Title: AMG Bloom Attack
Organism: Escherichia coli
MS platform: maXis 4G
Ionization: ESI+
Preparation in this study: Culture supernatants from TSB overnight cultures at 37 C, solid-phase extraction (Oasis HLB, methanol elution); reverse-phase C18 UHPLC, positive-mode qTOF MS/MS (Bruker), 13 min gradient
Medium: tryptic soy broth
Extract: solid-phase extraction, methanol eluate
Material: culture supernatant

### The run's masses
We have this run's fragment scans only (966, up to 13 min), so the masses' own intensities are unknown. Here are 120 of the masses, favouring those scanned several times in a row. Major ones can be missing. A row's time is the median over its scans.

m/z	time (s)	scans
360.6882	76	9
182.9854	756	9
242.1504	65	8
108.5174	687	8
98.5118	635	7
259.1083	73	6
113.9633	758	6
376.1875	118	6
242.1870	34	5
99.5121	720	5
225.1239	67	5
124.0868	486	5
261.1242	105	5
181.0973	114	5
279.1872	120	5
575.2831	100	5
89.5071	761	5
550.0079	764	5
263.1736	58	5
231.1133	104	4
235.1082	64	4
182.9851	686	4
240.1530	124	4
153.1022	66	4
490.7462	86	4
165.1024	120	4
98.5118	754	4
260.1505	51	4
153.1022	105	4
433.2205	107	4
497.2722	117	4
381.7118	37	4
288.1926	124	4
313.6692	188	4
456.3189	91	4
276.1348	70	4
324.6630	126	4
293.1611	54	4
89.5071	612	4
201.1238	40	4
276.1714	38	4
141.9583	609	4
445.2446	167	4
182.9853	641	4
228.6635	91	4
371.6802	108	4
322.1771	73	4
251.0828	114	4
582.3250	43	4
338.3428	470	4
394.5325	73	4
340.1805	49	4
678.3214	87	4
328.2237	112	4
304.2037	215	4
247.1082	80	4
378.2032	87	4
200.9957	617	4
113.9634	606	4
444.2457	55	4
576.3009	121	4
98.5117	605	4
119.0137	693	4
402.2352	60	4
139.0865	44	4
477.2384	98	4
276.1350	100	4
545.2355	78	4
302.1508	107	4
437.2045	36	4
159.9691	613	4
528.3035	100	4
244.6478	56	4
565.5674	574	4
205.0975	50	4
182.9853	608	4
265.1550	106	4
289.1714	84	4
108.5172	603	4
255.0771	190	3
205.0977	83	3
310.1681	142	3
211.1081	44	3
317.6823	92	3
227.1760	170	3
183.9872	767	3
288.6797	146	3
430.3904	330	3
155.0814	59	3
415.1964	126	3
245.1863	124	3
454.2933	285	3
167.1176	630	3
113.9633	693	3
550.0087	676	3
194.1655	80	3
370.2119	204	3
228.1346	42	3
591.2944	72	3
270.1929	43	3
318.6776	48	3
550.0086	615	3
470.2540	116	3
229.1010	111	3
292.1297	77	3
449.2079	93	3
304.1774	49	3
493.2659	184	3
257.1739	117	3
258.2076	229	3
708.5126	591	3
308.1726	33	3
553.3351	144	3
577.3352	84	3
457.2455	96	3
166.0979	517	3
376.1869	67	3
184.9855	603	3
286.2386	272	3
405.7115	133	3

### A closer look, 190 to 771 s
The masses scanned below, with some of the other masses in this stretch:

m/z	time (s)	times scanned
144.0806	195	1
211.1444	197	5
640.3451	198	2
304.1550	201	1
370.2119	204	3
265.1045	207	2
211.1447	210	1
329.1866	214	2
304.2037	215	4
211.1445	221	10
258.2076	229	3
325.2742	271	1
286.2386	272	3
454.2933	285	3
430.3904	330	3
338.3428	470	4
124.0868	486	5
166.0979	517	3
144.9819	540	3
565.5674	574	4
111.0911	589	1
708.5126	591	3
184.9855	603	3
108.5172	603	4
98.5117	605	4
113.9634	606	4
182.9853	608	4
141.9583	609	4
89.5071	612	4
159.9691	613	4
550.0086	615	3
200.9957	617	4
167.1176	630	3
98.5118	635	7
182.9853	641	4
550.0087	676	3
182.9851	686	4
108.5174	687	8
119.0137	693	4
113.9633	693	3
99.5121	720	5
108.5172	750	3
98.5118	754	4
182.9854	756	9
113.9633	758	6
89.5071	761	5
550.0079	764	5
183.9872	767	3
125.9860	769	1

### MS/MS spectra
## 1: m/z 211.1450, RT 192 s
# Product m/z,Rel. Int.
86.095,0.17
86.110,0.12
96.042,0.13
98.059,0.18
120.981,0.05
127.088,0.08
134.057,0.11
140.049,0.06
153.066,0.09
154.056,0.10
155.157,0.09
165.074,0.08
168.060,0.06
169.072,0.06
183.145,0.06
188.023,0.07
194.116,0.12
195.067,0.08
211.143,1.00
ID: Ion C11H19N2O2+, likely [M+H]+ of C11H18N2O2; structure open.

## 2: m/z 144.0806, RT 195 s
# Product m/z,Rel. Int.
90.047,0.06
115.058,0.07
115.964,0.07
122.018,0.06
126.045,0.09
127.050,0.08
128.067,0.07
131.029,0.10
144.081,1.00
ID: Best ion formula, uncertain: C10H10N+.

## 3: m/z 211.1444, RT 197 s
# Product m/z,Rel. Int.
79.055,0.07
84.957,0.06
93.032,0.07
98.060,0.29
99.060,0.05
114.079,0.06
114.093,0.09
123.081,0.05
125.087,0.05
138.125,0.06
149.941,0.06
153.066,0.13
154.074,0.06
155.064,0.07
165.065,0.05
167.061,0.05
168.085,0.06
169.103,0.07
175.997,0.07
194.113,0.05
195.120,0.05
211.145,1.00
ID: Ion C11H19N2O2+, likely [M+H]+ of C11H18N2O2; structure open. Estimated probability 0.88.
Annotated peaks: 211.145 C11H19N2O2+ precursor | 153.066 C7H9N2O2+ (C4H10 lost) | 123.081 C8H11O+ (C3H8N2O lost) | 114.093 C6H12NO+ (C5H7NO lost) | 98.060 C5H8NO+ | 93.032 C6H5O+ | 79.055 C6H7+
Candidates for C11H18N2O2 [M+H]+, with the chance of each: Cyclo(proline-leucine), CC(C)CC1NC(=O)C2CCCN2C1=O (0.43) | O=C1CCCCCN2C(=O)CCCC2N1 (0.04) | other (0.53)

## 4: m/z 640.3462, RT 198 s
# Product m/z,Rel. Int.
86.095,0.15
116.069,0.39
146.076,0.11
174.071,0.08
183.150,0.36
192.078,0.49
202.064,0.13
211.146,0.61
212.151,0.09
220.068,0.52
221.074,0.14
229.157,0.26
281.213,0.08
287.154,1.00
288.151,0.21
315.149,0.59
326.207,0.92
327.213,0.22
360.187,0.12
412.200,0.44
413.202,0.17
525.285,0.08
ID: Ion C32H46N7O7+, likely [M+H]+ of C32H45N7O7; structure open. Estimated probability 0.79. Class: Carboxylic acids and derivatives.
Annotated peaks: 412.200 C21H26N5O4+ | 315.149 C21H19N2O+ | 229.157 C16H21O+ | 211.146 C16H19+ | 202.064 C15H8N+ | 183.150 C10H19N2O+ | 116.069 C5H10NO2+ | 86.095 C5H12N+

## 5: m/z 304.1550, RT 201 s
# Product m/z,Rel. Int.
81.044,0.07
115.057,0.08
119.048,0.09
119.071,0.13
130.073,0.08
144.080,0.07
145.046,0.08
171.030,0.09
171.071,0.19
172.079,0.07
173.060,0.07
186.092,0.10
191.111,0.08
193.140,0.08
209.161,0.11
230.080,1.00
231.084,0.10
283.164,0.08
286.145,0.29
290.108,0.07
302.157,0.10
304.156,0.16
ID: Best ion formula, uncertain: C17H22NO4+. Estimated probability 0.87.
Annotated peaks: 304.156 C17H22NO4+ precursor | 286.145 C17H20NO3+ (H2O lost) | 230.080 C13H12NO3+ (C4H10O lost) | 186.092 C12H12NO+ | 173.060 C11H9O2+ | 144.080 C10H10N+ | 119.071 C5H11O3+ | 119.048 C8H7O+
Candidates for C17H21NO4 [M+H]+, with the chance of each: Hydromorphinol, CN1CCC23c4c5ccc(O)c4OC2C(O)CCC3(O)C1C5 (0.11) | other (0.89)

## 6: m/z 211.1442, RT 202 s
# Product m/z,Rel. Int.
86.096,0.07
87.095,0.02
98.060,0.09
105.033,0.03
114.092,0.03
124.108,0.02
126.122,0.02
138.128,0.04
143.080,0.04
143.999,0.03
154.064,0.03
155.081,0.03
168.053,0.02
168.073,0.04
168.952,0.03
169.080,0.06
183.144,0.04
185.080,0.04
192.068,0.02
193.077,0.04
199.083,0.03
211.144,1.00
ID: Ion C11H19N2O2+, likely [M+H]+ of C11H18N2O2; structure open.

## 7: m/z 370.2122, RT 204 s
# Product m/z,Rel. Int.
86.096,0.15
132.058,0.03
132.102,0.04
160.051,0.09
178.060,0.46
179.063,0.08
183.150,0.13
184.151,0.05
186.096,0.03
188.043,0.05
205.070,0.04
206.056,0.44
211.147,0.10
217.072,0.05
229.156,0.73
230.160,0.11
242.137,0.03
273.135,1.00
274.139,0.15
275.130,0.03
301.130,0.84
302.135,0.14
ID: Best ion formula, uncertain: C21H28N3O3+. Another ion of the same compound would help confirm this. Estimated probability 0.57.
Annotated peaks: 211.147 C16H19+ | 206.056 C9H8N3O3+ | 188.043 C9H6N3O2+ | 183.150 C10H19N2O+ | 178.060 C8H8N3O2+ | 160.051 C8H6N3O+ | 132.102 C6H14NO2+ | 86.096 C5H12N+

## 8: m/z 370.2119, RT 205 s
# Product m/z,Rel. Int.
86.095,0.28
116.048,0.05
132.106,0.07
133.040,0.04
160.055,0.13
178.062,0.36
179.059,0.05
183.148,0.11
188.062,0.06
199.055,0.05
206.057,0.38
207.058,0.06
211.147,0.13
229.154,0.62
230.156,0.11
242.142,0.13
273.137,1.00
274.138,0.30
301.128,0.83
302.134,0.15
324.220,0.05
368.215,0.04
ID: Best ion formula, uncertain: C21H28N3O3+. Another ion of the same compound would help confirm this. Estimated probability 0.58.
Annotated peaks: 273.137 C19H17N2+ | 229.154 C11H21N2O3+ | 211.147 C16H19+ | 206.057 C9H8N3O3+ | 183.148 C10H19N2O+ | 179.059 C12H7N2+ | 178.062 C8H8N3O2+ | 133.040 C7H5N2O+ | 116.048 C8H6N+ | 86.095 C5H12N+

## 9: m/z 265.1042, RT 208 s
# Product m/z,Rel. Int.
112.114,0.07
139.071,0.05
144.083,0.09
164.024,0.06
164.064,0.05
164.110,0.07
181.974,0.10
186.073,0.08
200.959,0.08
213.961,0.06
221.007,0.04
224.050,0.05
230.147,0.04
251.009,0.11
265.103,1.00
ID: Best ion formula, uncertain: C12H18NaO5+. Another ion of the same compound would help confirm this.

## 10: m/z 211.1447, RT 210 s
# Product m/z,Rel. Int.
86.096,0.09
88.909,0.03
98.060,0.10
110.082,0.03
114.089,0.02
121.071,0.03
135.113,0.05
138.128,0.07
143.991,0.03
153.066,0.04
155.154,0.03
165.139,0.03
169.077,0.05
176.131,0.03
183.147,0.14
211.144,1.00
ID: Likely Cyclo(proline-leucine), CC(C)CC1NC(=O)C2CCCN2C1=O or a close isomer (C11H18N2O2, [M+H]+). Estimated probability 0.88. Class: Carboxylic acids and derivatives.
Annotated peaks: 211.144 C11H19N2O2+ precursor | 183.147 C10H19N2O+ (CO lost) | 165.139 C10H17N2+ (CH2O2 lost) | 155.154 C9H19N2+ (C2O2 lost) | 153.066 C7H9N2O2+ (C4H10 lost) | 138.128 C9H16N+ (C2H3NO2 lost) | 135.113 C5H15N2O2+ (C6H4 lost) | 98.060 C5H8NO+ | 86.096 C5H12N+

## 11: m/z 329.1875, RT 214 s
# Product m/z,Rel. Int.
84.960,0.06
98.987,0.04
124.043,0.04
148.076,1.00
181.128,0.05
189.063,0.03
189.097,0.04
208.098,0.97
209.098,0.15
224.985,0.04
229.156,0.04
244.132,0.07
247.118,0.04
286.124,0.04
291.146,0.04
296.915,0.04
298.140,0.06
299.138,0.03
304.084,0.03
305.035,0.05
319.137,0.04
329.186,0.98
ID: Best ion formula, uncertain: C19H25N2O3+. Estimated probability 0.67.
Annotated peaks: 329.186 C19H25N2O3+ precursor | 298.140 C18H20NO3+ (CH5N lost) | 244.132 C15H18NO2+ (C4H7NO lost) | 148.076 C9H10NO+

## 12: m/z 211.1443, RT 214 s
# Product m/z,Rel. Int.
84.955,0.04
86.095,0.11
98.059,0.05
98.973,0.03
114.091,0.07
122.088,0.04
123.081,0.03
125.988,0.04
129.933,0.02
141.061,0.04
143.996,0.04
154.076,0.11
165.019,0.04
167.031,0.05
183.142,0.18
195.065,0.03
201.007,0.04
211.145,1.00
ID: Ion formula C11H19N2O2+; adduct and structure open. A better scan would help confirm this.

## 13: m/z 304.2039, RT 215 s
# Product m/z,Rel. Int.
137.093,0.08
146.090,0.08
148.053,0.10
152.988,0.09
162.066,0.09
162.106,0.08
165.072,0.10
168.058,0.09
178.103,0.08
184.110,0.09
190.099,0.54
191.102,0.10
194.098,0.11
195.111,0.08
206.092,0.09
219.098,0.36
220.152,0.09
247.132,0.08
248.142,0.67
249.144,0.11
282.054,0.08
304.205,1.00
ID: Mass differences fit C4H8 to 248.142. By mass alone: 146.090 C5H12N3O2+. No confident formula. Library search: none.

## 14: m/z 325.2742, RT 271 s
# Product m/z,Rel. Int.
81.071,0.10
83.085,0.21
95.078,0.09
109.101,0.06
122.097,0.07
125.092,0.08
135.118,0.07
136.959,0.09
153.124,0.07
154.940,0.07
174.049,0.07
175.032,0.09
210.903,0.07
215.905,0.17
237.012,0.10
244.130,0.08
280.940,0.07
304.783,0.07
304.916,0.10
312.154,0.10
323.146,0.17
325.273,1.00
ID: Best ion formula, uncertain: C20H37O3+. May be an in-source fragment.

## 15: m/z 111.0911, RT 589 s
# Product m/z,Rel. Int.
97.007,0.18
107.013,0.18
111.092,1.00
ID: Best ion formula, uncertain: C6H11N2+. A better scan would help confirm this.

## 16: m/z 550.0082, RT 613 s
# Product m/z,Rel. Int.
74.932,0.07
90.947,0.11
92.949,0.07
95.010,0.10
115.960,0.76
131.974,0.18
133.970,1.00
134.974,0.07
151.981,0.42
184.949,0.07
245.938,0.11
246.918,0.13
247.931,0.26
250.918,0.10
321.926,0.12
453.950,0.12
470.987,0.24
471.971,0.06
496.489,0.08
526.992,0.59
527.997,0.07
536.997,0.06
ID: Likely inorganic or metal-containing ion. Estimated probability 0.80.

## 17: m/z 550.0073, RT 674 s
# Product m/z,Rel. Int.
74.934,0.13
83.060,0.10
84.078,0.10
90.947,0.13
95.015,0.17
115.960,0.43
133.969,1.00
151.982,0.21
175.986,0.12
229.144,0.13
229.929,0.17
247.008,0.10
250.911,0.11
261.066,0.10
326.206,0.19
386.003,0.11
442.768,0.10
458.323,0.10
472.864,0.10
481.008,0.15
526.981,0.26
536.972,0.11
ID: Likely inorganic or metal-containing ion. A better scan would help confirm this. Estimated probability 0.71.

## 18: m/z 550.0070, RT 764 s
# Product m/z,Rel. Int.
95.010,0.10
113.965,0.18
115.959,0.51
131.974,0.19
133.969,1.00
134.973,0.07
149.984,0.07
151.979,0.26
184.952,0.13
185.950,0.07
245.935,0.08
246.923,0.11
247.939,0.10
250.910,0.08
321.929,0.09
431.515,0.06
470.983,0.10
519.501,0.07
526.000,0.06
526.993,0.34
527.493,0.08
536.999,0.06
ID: Likely inorganic or metal-containing ion. Estimated probability 0.80.

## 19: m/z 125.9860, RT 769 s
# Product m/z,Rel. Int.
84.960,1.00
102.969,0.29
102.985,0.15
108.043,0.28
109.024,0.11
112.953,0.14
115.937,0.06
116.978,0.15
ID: Reads as calcium adduct ion (CaC3H4NO2+). Estimated probability 0.65.

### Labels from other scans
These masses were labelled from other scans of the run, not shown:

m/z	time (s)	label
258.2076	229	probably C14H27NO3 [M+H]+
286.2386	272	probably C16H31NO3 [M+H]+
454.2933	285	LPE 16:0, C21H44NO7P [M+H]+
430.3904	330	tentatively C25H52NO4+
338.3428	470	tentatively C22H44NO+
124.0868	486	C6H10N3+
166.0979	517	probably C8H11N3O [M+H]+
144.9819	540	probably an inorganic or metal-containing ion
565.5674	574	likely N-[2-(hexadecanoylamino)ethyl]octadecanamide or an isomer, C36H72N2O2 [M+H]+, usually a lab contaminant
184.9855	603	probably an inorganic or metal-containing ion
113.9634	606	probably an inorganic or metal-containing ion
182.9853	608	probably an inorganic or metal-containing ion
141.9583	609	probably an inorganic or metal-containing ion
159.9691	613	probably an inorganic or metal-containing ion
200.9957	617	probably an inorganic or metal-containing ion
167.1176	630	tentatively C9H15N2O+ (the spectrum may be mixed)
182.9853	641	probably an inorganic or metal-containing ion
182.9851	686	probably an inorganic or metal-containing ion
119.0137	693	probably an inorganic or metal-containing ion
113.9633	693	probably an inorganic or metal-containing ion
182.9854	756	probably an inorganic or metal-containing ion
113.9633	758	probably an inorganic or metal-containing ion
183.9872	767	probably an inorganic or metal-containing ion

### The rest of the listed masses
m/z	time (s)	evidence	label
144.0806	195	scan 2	tentatively C10H10N+
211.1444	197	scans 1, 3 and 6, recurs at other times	probably C11H18N2O2 [M+H]+ (perhaps background, or a peak's tail)
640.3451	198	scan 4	probably C32H45N7O7 [M+H]+
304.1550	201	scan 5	tentatively C17H22NO4+
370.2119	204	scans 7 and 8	tentatively C21H28N3O3+
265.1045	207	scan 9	tentatively C12H18NaO5+
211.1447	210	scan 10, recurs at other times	likely Cyclo(proline-leucine) or an isomer, C11H18N2O2 [M+H]+ (perhaps background, or a peak's tail)
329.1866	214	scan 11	tentatively C19H25N2O3+
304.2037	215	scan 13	no label
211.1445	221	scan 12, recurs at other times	probably C11H19N2O2+ (perhaps background, or a peak's tail)
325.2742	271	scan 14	tentatively C20H37O3+
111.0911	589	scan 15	tentatively C6H11N2+
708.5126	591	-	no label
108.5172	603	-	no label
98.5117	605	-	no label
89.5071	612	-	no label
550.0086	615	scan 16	probably an inorganic or metal-containing ion
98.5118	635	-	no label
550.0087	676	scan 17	probably an inorganic or metal-containing ion
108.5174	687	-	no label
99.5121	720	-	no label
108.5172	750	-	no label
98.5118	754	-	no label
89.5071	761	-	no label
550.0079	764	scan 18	probably an inorganic or metal-containing ion
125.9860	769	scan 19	probably a calcium adduct ion